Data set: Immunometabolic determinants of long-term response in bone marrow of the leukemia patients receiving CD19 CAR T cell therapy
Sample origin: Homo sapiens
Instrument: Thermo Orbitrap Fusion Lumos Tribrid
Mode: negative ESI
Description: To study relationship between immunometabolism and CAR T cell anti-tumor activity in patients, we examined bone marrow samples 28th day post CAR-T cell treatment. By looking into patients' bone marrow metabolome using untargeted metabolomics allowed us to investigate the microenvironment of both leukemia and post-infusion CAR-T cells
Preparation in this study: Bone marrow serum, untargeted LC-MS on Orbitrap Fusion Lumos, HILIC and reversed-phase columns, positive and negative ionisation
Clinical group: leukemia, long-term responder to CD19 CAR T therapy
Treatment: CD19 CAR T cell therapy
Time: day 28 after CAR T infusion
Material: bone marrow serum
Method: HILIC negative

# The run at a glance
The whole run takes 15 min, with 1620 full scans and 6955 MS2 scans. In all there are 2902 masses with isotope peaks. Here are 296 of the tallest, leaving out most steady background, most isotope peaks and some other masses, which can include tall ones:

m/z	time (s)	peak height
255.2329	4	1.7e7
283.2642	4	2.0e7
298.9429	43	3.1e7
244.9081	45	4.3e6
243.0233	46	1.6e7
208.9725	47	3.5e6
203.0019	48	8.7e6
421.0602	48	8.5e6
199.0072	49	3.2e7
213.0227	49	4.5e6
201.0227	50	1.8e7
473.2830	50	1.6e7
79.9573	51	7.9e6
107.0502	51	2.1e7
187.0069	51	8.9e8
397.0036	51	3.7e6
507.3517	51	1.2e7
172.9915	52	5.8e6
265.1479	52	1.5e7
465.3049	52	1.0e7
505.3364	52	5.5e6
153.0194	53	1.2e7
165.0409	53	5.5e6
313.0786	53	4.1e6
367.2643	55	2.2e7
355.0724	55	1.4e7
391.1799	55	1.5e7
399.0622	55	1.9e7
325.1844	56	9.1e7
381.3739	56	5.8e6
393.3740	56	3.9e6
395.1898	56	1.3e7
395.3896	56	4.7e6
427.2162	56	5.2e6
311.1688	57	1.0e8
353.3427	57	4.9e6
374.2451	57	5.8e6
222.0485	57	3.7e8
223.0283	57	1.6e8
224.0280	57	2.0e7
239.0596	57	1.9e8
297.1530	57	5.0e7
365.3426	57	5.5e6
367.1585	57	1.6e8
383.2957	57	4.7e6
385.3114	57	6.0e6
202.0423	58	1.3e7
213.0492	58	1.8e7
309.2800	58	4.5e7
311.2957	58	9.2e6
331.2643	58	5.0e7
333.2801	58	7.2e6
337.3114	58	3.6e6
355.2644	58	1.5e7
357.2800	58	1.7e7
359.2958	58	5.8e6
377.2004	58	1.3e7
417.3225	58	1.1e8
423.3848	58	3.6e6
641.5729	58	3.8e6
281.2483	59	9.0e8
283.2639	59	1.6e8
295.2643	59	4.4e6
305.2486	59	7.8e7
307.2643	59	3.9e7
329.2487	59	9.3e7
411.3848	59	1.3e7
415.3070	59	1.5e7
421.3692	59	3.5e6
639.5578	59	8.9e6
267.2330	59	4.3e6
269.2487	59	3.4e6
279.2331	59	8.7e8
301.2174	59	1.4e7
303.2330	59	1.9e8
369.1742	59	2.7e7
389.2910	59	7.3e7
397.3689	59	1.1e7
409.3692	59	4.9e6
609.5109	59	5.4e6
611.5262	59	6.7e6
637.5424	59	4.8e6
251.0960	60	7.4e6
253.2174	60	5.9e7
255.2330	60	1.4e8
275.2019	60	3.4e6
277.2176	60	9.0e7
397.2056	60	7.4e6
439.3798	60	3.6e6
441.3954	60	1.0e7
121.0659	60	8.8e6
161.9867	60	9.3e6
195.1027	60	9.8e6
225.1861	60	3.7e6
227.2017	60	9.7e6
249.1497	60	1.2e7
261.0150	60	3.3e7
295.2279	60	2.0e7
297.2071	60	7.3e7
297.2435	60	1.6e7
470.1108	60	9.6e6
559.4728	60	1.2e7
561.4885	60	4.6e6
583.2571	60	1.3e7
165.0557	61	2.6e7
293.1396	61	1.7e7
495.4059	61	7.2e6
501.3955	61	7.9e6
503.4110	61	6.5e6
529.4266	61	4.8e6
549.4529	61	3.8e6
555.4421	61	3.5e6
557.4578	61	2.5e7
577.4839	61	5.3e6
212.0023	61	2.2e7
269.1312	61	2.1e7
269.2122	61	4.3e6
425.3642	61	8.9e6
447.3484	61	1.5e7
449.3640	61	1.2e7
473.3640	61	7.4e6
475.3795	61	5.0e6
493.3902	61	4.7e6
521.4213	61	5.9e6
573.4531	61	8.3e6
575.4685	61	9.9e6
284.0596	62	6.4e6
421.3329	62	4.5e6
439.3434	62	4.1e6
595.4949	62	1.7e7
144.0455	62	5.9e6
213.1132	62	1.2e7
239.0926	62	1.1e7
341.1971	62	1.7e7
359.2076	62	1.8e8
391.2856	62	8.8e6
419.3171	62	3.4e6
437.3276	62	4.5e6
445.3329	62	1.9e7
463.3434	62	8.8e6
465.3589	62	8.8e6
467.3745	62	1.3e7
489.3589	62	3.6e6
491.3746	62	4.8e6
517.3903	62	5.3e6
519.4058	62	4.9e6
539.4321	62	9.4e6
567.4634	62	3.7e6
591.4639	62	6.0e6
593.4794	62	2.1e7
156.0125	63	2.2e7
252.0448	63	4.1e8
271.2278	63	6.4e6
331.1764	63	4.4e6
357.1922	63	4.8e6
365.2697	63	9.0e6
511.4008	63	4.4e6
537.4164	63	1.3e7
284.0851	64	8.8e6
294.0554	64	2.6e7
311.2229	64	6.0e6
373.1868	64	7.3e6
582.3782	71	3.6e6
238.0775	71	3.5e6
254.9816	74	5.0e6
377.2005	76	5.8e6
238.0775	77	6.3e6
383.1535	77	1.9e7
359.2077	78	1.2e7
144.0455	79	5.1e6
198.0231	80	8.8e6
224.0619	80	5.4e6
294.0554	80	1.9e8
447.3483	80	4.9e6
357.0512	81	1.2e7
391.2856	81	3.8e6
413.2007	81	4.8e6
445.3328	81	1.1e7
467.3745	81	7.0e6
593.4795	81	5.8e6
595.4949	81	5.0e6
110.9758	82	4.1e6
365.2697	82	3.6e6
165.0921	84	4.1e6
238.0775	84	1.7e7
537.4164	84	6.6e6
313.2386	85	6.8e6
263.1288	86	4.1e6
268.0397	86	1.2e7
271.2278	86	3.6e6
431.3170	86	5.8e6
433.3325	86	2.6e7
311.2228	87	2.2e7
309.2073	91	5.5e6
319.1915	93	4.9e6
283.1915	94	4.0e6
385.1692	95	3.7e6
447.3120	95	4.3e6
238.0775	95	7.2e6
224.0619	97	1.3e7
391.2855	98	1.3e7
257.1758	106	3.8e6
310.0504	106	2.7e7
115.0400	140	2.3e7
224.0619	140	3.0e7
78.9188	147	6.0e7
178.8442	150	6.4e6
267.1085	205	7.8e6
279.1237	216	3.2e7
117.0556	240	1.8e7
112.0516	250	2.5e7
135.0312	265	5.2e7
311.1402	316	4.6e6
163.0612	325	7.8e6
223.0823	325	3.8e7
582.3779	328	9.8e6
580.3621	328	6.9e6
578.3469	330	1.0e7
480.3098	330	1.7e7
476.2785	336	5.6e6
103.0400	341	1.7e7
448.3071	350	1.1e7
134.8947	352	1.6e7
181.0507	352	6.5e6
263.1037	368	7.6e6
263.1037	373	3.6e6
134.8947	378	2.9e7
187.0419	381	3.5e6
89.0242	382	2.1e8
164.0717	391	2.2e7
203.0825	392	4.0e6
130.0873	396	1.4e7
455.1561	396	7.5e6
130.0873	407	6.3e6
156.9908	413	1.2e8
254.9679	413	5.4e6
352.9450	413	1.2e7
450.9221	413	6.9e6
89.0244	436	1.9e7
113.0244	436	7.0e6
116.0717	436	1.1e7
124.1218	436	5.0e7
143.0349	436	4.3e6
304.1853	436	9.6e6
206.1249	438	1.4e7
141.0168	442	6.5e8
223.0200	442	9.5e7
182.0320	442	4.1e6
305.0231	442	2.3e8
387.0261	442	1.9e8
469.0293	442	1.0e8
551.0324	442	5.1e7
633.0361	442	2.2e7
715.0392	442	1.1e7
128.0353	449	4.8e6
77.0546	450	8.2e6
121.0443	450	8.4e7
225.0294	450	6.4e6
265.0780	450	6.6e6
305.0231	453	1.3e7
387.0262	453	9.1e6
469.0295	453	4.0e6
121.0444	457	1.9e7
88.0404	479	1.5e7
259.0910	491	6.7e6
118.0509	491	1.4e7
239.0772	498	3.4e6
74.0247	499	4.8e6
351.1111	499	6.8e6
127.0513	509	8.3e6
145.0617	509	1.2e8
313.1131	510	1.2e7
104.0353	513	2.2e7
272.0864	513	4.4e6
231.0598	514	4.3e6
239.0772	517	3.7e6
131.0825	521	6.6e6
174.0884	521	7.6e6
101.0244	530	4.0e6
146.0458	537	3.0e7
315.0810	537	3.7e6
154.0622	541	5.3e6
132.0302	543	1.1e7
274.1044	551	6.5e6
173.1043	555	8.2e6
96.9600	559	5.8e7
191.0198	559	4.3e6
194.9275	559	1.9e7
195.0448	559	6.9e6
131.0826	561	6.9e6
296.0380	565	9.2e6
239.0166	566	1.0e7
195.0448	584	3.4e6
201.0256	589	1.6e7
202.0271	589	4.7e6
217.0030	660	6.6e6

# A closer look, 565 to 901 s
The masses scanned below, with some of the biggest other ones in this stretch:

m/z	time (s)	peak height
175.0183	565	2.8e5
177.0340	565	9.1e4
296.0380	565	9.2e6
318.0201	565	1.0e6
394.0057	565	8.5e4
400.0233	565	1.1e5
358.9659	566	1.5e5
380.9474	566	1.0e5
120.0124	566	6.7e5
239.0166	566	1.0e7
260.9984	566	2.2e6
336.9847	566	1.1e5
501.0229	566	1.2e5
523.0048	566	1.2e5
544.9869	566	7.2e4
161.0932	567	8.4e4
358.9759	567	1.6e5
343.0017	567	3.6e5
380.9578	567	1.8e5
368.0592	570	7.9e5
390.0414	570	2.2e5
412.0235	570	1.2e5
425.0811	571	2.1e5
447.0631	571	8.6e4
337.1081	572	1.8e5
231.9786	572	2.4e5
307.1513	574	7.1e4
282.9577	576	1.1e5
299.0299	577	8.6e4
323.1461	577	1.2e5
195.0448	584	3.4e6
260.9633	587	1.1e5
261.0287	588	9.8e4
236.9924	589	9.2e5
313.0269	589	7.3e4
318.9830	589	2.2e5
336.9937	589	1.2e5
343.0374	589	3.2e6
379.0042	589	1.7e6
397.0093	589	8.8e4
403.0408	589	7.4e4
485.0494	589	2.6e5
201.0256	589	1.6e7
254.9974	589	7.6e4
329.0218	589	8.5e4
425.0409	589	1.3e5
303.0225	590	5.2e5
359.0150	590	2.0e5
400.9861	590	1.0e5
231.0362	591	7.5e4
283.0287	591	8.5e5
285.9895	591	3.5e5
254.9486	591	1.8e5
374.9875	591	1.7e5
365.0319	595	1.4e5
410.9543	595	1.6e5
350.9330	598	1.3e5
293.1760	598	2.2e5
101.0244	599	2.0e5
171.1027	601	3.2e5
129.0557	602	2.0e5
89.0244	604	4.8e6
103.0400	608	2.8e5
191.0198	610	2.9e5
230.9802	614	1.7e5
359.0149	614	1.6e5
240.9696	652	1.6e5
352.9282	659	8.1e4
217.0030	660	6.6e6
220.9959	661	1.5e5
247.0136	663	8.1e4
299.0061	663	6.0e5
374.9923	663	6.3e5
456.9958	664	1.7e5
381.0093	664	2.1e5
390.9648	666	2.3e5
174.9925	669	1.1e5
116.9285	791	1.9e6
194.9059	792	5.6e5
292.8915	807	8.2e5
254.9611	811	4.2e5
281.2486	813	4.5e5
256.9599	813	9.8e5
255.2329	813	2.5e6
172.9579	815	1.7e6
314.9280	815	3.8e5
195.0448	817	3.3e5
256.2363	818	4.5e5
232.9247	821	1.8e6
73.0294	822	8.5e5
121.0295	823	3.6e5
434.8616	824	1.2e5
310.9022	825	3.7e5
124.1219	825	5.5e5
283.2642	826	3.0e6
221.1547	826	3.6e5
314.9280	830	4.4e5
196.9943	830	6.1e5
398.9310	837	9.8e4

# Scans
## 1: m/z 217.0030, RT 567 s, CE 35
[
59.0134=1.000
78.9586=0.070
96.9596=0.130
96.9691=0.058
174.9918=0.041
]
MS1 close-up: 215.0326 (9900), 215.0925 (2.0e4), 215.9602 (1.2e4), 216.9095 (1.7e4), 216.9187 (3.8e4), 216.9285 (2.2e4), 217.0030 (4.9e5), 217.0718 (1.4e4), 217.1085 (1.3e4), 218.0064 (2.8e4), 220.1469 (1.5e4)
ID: Likely inorganic or metal-containing ion. This scan alone may not settle the call.

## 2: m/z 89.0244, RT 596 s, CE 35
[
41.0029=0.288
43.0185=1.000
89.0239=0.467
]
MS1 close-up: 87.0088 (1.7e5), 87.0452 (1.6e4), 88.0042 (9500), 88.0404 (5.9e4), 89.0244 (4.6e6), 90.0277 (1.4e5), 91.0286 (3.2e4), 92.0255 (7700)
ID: Ion formula C3H5O3-; adduct and structure open. Possibly formed in the source.
Annotated peaks:
41.0029 C2HO- (CH4O2 lost)
43.0185 C2H3O- (CH2O2 lost)
89.0239 C3H5O3- precursor

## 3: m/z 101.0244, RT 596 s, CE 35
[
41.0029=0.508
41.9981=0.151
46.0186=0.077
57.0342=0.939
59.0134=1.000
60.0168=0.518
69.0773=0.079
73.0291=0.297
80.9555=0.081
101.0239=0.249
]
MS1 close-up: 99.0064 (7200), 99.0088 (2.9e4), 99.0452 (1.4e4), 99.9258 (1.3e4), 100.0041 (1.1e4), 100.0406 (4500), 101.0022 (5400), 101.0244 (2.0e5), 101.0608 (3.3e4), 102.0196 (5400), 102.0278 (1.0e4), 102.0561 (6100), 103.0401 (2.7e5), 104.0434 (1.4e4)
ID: Ion formula C4H5O3-; adduct and structure open.
Annotated peaks:
41.0029 C2HO- (C2H4O2 lost)
57.0342 C3H5O- (CO2 lost)
59.0134 C2H3O2- (C2H2O lost)
73.0291 C3H5O2- (CO lost)
101.0239 C4H5O3- precursor

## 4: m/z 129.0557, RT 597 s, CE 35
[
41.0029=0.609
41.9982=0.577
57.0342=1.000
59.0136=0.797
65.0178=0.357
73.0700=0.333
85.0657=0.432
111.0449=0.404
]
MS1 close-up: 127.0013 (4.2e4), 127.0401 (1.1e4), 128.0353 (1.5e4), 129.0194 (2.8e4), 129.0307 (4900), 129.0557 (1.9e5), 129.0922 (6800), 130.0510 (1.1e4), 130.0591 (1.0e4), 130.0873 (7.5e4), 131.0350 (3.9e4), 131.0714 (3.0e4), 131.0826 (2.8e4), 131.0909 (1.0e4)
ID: Ion formula C6H9O3-; adduct and structure open.
Annotated peaks:
41.0029 C2HO- (C4H8O2 lost)
57.0342 C3H5O- (C3H4O2 lost)
59.0136 C2H3O2- (C4H6O lost)
85.0657 C5H9O- (CO2 lost)
111.0449 C6H7O2- (H2O lost)

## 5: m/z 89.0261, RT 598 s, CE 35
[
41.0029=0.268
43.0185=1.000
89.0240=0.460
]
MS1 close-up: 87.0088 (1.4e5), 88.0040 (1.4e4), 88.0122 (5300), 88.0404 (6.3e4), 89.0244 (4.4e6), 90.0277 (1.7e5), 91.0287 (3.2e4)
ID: Ion formula C3H5O3-; adduct and structure open.
Annotated peaks:
41.0029 C2HO- (CH4O2 lost)
43.0185 C2H3O- (CH2O2 lost)
89.0240 C3H5O3- precursor

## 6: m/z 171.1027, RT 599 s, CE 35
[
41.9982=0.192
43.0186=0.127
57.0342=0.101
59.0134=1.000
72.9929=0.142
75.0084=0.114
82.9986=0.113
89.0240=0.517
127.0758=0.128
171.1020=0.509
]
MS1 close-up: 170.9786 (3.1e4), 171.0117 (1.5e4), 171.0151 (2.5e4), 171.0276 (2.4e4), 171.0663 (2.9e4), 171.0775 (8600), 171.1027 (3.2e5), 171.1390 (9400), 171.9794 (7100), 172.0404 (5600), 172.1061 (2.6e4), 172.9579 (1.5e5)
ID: Ion formula C9H15O3-; adduct and structure open.
Annotated peaks:
43.0186 C2H3O- (C7H12O2 lost)
57.0342 C3H5O- (C6H10O2 lost)
59.0134 C2H3O2- (C7H12O lost)
72.9929 C2HO3- (C7H14 lost)
75.0084 C2H3O3- (C7H12 lost)
89.0240 C3H5O3- (C6H10 lost)
127.0758 C7H11O2- (C2H4O lost)
171.1020 C9H15O3- precursor

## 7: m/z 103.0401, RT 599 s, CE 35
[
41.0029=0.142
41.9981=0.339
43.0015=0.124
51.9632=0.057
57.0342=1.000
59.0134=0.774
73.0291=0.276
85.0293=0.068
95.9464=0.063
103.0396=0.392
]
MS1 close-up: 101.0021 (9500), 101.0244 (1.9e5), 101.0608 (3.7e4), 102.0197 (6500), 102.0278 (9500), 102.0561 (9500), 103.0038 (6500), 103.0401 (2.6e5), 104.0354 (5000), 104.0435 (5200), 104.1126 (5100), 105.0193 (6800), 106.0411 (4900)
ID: Ion formula C4H7O3-; adduct and structure open.
Annotated peaks:
41.0029 C2HO- (C2H6O2 lost)
57.0342 C3H5O- (CH2O2 lost)
59.0134 C2H3O2- (C2H4O lost)
73.0291 C3H5O2- (CH2O lost)
85.0293 C4H5O2- (H2O lost)
103.0396 C4H7O3- precursor

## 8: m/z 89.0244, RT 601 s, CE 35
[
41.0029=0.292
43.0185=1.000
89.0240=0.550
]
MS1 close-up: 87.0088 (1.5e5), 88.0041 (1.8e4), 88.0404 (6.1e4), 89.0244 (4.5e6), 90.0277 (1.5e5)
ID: Ion formula C3H5O3-; adduct and structure open. Possibly formed in the source.
Annotated peaks:
41.0029 C2HO- (CH4O2 lost)
43.0185 C2H3O- (CH2O2 lost)
89.0240 C3H5O3- precursor

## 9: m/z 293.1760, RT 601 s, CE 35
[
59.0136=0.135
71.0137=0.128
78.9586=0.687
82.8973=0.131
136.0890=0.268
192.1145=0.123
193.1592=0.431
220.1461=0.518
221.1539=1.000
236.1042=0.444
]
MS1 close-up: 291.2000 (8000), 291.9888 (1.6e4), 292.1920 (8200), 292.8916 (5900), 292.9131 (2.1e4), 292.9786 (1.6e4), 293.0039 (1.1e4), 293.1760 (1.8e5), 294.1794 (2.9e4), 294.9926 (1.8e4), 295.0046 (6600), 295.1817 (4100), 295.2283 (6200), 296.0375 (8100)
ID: Ion C17H25O4-, likely [M-H]- of C17H26O4; structure open.
Ranked candidates for C17H26O4 [M-H]-:
CC(C)(C)C1=CC(O)(CCC(=O)O)C=C(C(C)(C)C)C1=O: 0.27
2-(3,5-ditert-butyl-4-hydroxyphenoxy)propanoic acid, CC(Oc1cc(C(C)(C)C)c(O)c(C(C)(C)C)c1)C(=O)O: 0.03
something else: 0.70
Annotated peaks:
59.0136 C2H3O2-
71.0137 C3H3O2-
136.0890 C9H12O-•
192.1145 C12H16O2-•
193.1592 C13H21O- (C4H4O3 lost)
220.1461 C14H20O2-•
221.1539 C14H21O2- (C3H4O2 lost)
236.1042 C13H16O4-•

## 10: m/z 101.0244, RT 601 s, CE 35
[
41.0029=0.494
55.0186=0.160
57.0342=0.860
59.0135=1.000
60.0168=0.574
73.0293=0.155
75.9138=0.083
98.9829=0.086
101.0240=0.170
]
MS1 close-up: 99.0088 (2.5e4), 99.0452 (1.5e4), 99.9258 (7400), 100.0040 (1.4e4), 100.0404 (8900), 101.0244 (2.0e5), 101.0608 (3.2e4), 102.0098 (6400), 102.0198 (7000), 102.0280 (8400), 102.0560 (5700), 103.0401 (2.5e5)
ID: Ion formula C4H5O3-; adduct and structure open.
Annotated peaks:
41.0029 C2HO- (C2H4O2 lost)
55.0186 C3H3O- (CH2O2 lost)
57.0342 C3H5O- (CO2 lost)
59.0135 C2H3O2- (C2H2O lost)
73.0293 C3H5O2- (CO lost)
101.0240 C4H5O3- precursor

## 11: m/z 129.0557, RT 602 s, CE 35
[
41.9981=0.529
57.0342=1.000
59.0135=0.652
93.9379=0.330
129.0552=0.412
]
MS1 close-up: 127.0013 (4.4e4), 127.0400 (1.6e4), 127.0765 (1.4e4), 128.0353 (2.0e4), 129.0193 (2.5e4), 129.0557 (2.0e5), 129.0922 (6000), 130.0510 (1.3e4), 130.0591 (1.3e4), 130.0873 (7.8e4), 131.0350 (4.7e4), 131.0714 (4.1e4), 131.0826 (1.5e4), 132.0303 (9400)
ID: Ion formula C6H9O3-; adduct and structure open.
Annotated peaks:
57.0342 C3H5O- (C3H4O2 lost)
59.0135 C2H3O2- (C4H6O lost)
129.0552 C6H9O3- precursor

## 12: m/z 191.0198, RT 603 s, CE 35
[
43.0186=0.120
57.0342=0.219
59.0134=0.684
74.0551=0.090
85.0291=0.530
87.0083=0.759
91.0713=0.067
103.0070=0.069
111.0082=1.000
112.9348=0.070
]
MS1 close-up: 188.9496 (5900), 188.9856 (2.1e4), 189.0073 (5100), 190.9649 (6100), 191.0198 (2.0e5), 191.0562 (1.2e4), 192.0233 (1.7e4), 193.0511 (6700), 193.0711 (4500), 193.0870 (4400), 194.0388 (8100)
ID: Tentative: Citric acid (C6H8O7, [M-H]-), O=C(O)CC(O)(CC(=O)O)C(=O)O, or a close isomer.
Annotated peaks:
43.0186 C2H3O- (C4H4O6 lost)
57.0342 C3H5O- (C3H2O6 lost)
59.0134 C2H3O2- (C4H4O5 lost)
85.0291 C4H5O2- (C2H2O5 lost)
87.0083 C3H3O3- (C3H4O4 lost)
111.0082 C5H3O3- (CH4O4 lost)

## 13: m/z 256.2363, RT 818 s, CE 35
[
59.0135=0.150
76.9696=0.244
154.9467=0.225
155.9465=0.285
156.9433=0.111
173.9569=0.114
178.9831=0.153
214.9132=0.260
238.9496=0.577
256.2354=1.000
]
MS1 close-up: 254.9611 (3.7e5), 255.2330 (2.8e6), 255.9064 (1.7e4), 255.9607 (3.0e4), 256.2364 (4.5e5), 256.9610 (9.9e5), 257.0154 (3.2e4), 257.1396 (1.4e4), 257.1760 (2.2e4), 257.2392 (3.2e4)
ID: Ion formula C16H31O2-; adduct and structure open. The selected precursor is its M+1 isotope peak. The spectrum may be mixed.

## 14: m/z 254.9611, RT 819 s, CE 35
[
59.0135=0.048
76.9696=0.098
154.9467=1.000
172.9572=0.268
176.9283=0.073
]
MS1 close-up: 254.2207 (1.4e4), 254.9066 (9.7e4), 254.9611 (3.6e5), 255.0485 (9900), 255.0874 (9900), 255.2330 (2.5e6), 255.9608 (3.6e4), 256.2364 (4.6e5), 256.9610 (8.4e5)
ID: Likely inorganic or metal-containing ion. The spectrum may be mixed.

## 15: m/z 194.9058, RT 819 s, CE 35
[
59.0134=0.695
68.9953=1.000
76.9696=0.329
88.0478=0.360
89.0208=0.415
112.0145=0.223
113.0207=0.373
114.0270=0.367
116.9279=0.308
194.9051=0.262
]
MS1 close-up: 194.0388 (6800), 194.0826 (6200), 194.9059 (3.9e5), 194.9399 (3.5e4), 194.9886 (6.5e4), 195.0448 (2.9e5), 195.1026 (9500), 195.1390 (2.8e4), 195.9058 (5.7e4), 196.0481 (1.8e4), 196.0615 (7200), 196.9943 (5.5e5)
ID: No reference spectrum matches. No confident formula. The spectrum may be mixed.

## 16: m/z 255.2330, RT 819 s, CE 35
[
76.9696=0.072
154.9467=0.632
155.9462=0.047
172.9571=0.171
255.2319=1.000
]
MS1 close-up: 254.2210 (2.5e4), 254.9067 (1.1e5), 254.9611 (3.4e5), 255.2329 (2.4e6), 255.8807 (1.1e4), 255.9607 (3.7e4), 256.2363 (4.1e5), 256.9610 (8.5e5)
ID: Ion formula C16H31O2-; adduct and structure open.

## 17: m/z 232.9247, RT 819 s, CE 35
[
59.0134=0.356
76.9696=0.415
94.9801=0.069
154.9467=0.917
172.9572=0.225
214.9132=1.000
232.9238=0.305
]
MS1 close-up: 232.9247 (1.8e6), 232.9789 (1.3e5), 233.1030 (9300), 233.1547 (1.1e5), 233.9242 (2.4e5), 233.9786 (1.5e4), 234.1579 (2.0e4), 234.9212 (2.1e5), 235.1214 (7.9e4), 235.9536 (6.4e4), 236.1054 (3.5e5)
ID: Likely inorganic or metal-containing ion.

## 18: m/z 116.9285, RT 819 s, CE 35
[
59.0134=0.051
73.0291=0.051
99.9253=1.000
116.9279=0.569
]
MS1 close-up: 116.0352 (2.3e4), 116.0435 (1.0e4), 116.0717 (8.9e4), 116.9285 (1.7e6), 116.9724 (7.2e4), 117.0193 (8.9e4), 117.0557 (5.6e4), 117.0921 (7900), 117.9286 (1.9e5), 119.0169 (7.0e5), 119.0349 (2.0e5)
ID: Likely inorganic or metal-containing ion. This scan alone may not settle the call.

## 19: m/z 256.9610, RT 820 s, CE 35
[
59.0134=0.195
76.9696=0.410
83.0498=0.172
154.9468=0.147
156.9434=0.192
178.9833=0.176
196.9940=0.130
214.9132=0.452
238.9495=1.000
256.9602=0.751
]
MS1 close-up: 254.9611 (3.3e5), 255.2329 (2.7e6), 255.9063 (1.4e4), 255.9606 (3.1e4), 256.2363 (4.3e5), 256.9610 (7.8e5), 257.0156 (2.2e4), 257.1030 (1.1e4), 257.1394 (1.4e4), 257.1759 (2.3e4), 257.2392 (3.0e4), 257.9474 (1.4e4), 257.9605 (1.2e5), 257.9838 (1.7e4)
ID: Likely inorganic or metal-containing ion.

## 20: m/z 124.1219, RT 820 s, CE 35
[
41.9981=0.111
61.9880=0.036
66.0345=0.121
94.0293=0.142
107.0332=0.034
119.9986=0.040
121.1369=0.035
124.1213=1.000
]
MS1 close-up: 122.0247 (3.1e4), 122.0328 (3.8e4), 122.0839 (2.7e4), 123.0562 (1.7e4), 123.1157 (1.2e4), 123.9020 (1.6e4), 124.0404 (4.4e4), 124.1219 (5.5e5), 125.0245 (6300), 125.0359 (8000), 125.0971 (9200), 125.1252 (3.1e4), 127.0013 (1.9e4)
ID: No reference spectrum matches. No confident formula.

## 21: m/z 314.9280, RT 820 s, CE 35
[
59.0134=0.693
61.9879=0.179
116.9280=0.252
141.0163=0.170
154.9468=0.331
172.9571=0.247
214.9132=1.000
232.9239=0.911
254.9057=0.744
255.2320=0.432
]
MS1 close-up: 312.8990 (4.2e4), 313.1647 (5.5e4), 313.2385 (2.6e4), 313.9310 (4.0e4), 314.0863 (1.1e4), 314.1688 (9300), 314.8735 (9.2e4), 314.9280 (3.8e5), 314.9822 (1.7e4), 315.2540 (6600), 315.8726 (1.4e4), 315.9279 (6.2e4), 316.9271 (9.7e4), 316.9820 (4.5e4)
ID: Likely inorganic or metal-containing ion.

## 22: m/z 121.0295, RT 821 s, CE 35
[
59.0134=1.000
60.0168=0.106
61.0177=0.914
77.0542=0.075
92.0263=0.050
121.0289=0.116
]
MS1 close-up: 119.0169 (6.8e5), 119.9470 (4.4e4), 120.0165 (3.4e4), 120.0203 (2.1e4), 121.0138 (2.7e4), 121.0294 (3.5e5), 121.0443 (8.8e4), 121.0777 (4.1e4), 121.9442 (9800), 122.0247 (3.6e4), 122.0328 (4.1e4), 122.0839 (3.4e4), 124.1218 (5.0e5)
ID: Ion C7H5O2-, likely [M-H]- of C7H6O2; structure open.

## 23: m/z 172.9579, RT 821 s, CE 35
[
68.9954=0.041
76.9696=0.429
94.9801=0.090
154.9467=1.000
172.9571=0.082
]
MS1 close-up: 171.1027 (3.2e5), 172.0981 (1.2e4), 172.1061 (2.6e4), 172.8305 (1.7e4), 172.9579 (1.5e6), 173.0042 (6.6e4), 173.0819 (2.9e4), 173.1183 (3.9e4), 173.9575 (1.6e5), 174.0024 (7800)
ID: Likely inorganic or metal-containing ion.

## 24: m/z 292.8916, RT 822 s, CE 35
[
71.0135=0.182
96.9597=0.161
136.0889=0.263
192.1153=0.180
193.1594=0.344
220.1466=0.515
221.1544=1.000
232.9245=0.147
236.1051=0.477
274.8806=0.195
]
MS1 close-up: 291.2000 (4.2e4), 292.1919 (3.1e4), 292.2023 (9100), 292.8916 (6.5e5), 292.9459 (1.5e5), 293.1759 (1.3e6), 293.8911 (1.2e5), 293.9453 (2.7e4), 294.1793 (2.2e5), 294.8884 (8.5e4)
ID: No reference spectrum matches. No confident formula. Small ions: 71.0135 C3H3O2-. The spectrum may be mixed.

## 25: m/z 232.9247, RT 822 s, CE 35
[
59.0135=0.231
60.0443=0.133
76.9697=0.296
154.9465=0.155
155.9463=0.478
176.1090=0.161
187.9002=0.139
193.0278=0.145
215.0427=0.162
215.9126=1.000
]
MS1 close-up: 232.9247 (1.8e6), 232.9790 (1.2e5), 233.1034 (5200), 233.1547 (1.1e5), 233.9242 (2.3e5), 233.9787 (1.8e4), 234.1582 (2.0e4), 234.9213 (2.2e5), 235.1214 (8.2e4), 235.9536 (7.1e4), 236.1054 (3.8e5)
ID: Likely inorganic or metal-containing ion.

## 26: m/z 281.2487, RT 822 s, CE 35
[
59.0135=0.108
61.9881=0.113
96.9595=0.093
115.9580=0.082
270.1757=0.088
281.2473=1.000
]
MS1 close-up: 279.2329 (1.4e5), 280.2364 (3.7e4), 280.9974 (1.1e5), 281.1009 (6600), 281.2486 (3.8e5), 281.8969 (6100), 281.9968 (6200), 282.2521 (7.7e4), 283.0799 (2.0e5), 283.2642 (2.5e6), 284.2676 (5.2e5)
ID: Tentative composition C18H33O2-.

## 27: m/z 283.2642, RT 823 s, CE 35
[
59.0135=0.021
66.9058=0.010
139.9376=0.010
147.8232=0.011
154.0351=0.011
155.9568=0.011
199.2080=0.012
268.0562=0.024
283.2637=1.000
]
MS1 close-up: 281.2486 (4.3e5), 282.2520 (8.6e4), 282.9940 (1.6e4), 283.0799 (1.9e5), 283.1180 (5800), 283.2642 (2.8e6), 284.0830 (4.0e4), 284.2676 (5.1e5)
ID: Ion C18H35O2-, likely [M-H]- of C18H36O2; structure open.

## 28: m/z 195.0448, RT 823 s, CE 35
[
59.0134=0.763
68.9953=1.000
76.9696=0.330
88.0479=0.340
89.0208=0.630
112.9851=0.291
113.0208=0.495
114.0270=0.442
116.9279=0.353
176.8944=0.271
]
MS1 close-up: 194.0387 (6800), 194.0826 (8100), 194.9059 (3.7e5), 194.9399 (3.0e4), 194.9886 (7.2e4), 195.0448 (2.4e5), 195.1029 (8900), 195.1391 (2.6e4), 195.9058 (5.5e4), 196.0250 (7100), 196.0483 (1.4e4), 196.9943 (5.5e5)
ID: Tentative composition C5H11N2O4S-. This spectrum alone may not be enough to confirm it. Much of the strong signal is not assigned to this ion. The spectrum may be mixed.

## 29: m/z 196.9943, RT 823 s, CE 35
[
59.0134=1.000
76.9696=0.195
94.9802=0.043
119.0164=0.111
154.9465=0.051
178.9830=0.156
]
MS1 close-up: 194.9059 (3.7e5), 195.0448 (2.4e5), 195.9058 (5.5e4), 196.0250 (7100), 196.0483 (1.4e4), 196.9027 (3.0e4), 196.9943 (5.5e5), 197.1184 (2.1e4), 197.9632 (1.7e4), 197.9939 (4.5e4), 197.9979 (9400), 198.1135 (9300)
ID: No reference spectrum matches. Candidate ion formulas, none certain: C5H9O4S2- 0.71. Top candidate: [M-H]- of C5H10O4S2. Under C5H9O4S2-: fragment formulas: 178.9830 C5H7O3S2-, 154.9465 C2H3O4S2-, 119.0164 C4H7O2S-, 94.9802 CH3O3S-, 76.9696 CHO2S-, 59.0134 C2H3O2-. Neutral losses: H2O to 178.9830.

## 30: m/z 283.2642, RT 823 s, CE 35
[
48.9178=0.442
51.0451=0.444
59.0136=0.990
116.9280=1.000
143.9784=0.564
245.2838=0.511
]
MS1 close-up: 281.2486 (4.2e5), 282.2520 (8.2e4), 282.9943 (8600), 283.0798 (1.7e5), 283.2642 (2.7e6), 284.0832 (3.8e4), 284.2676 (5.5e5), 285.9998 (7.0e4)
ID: Ion C18H35O2-, likely [M-H]- of C18H36O2; structure open. Much of the strong signal is not assigned to this ion.

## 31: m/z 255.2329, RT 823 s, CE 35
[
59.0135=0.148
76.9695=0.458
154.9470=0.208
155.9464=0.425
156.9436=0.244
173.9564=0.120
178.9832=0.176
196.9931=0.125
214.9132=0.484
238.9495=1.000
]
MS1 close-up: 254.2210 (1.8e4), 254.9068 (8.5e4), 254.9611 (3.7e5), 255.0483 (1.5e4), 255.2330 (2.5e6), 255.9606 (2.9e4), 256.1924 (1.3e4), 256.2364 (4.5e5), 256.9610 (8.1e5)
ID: Ion formula C16H31O2-; adduct and structure open. This scan alone may not settle the call. Much of the strong signal is not assigned to this ion.

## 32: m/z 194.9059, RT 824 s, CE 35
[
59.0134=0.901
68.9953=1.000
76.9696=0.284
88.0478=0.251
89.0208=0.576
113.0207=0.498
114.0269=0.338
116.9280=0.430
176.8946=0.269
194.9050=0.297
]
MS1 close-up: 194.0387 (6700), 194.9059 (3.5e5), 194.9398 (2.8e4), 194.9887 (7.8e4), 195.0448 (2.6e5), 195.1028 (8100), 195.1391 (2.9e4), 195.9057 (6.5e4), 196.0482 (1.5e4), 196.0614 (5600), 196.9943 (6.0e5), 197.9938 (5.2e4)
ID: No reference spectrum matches. No confident formula. The spectrum may be mixed.

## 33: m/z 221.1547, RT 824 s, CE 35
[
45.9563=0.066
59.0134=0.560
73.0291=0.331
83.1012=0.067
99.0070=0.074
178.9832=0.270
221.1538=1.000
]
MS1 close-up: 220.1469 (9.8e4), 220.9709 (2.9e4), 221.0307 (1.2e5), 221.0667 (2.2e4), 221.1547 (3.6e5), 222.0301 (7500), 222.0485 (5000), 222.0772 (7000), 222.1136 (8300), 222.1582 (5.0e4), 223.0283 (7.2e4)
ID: Ion C14H21O2-, likely [M-H]- of C14H22O2; structure open.
Ranked candidates for C14H22O2 [M-H]-:
2,5-Di-tert-butylhydroquinone, CC(C)(C)c1cc(O)c(C(C)(C)C)cc1O: 0.31
2,6-Di-tert-butylhydroquinone, CC(C)(C)c1cc(O)cc(C(C)(C)C)c1O: 0.08
3,5,7-trimethyladamantane-1-carboxylic acid, CC12CC3(C)CC(C)(C1)CC(C(=O)O)(C2)C3: 0.05
something else: 0.56
Annotated peaks:
59.0134 C2H3O2- (C12H18 lost)
73.0291 C3H5O2- (C11H16 lost)
221.1538 C14H21O2- precursor

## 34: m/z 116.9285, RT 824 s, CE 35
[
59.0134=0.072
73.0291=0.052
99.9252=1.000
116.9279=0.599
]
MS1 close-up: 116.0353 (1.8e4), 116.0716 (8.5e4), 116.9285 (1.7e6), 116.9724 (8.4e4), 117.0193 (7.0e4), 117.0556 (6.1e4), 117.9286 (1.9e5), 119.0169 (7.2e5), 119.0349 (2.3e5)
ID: Likely inorganic or metal-containing ion. This scan alone may not settle the call.

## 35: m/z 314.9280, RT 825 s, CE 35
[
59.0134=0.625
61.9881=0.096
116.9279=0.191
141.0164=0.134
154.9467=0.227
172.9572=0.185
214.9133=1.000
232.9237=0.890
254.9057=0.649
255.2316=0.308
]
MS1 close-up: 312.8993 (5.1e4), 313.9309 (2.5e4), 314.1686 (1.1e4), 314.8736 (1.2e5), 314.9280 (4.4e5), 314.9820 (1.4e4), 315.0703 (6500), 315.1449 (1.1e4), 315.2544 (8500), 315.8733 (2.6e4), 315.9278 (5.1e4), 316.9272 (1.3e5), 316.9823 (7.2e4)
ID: Likely inorganic or metal-containing ion.

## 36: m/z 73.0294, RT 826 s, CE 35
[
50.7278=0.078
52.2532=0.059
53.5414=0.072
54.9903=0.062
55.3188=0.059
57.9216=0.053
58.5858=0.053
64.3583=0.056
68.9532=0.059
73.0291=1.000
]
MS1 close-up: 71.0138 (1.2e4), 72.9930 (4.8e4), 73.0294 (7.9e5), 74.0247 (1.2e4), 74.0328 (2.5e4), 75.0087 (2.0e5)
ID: Tentative composition C3H5O2-.

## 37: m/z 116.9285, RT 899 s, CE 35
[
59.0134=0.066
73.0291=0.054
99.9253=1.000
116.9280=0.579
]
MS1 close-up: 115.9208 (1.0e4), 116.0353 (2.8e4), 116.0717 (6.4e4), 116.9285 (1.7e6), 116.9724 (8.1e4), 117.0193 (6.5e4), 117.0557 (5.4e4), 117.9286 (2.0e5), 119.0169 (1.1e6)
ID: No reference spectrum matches. No confident formula.

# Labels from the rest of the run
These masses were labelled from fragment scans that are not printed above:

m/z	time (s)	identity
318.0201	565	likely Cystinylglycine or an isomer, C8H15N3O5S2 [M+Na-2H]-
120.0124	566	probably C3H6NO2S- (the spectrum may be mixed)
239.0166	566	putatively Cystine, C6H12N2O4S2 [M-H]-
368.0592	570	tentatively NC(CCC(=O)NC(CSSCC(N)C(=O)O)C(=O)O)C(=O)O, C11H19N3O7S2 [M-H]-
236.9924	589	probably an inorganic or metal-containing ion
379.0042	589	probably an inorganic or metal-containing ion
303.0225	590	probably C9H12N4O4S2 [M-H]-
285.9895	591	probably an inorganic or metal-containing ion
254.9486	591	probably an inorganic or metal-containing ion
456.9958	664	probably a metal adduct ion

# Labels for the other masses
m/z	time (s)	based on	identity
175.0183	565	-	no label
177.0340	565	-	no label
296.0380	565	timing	probably [M-H]- of the molecule that gives 318.0201 (likely Cystinylglycine or an isomer)
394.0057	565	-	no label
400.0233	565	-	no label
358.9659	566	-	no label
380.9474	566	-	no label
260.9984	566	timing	probably [M+Na-2H]- of the molecule that gives 239.0166 (putatively Cystine)
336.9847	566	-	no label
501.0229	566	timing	probably [2M+Na-2H]- of the molecule that gives 239.0166 (putatively Cystine)
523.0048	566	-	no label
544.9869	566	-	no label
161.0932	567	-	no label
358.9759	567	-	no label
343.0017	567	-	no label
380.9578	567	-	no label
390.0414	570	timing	probably [M+Na-2H]- of the molecule that gives 368.0592 (tentatively NC(CCC(=O)NC(CSSCC(N)C(=O)O)C(=O)O)C(=O)O)
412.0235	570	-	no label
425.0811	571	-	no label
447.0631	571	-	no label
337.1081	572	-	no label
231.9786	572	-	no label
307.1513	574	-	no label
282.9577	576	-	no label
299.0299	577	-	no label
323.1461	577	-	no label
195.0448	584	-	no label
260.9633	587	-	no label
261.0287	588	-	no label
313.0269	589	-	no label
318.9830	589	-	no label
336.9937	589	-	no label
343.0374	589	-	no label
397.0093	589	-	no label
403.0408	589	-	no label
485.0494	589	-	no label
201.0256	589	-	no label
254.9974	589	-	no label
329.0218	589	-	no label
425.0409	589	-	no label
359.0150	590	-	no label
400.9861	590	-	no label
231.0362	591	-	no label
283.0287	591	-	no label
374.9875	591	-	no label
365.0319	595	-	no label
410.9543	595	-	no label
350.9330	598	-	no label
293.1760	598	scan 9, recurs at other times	probably C17H26O4 [M-H]- (perhaps background, or a peak's tail)
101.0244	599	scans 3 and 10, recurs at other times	C4H5O3- (perhaps background, or a peak's tail)
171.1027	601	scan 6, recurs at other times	C9H15O3- (perhaps background, or a peak's tail)
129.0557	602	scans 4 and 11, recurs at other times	C6H9O3- (perhaps background, or a peak's tail)
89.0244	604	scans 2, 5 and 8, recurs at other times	C3H5O3- (perhaps background, or a peak's tail)
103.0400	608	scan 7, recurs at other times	C4H7O3- (perhaps background, or a peak's tail)
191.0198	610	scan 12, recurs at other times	tentatively Citric acid or an isomer, C6H8O7 [M-H]- (perhaps background, or a peak's tail)
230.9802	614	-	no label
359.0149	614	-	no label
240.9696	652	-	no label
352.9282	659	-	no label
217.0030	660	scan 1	probably an inorganic or metal-containing ion
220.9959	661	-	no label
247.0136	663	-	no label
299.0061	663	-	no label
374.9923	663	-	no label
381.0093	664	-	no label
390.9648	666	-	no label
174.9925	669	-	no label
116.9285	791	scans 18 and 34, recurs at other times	probably an inorganic or metal-containing ion (perhaps background, or a peak's tail)
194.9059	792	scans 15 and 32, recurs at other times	no label (perhaps background, or a peak's tail)
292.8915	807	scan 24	no label
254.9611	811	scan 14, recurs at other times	probably an inorganic or metal-containing ion (perhaps background, or a peak's tail)
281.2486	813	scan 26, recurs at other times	tentatively C18H33O2- (perhaps background, or a peak's tail)
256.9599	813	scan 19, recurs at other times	probably an inorganic or metal-containing ion (perhaps background, or a peak's tail)
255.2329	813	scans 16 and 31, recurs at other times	probably C16H31O2- (perhaps background, or a peak's tail)
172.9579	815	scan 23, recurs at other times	probably an inorganic or metal-containing ion (perhaps background, or a peak's tail)
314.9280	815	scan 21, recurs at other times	probably an inorganic or metal-containing ion (perhaps background, or a peak's tail)
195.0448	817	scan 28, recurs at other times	tentatively C5H11N2O4S- (the spectrum may be mixed) (perhaps background, or a peak's tail)
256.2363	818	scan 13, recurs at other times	perhaps an isotope peak of C16H31O2- (perhaps background, or a peak's tail)
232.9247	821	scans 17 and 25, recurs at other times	probably an inorganic or metal-containing ion (perhaps background, or a peak's tail)
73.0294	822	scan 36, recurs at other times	tentatively C3H5O2- (perhaps background, or a peak's tail)
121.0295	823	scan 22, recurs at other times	probably C7H6O2 [M-H]- (perhaps background, or a peak's tail)
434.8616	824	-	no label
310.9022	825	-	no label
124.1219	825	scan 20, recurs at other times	no label (perhaps background, or a peak's tail)
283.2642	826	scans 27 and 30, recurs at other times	probably C18H36O2 [M-H]- (perhaps background, or a peak's tail)
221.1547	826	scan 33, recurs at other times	probably C14H22O2 [M-H]- (perhaps background, or a peak's tail)
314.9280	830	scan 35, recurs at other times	probably an inorganic or metal-containing ion (perhaps background, or a peak's tail)
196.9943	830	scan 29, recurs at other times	no label (perhaps background, or a peak's tail)
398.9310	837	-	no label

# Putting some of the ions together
- At 565 s, 2 masses probably come from one molecule, likely Cystinylglycine or an isomer (C8H15N3O5S2): 318.0201 [M+Na-2H]- and 296.0380 [M-H]-.
- At 566 s, 3 masses probably come from one molecule, putatively Cystine (C6H12N2O4S2): 239.0166 [M-H]-, 260.9984 [M+Na-2H]- and 501.0229 [2M+Na-2H]-.
- At 570 s, 2 masses probably come from one molecule, tentatively NC(CCC(=O)NC(CSSCC(N)C(=O)O)C(=O)O)C(=O)O (C11H19N3O7S2): 368.0592 [M-H]- and 390.0414 [M+Na-2H]-.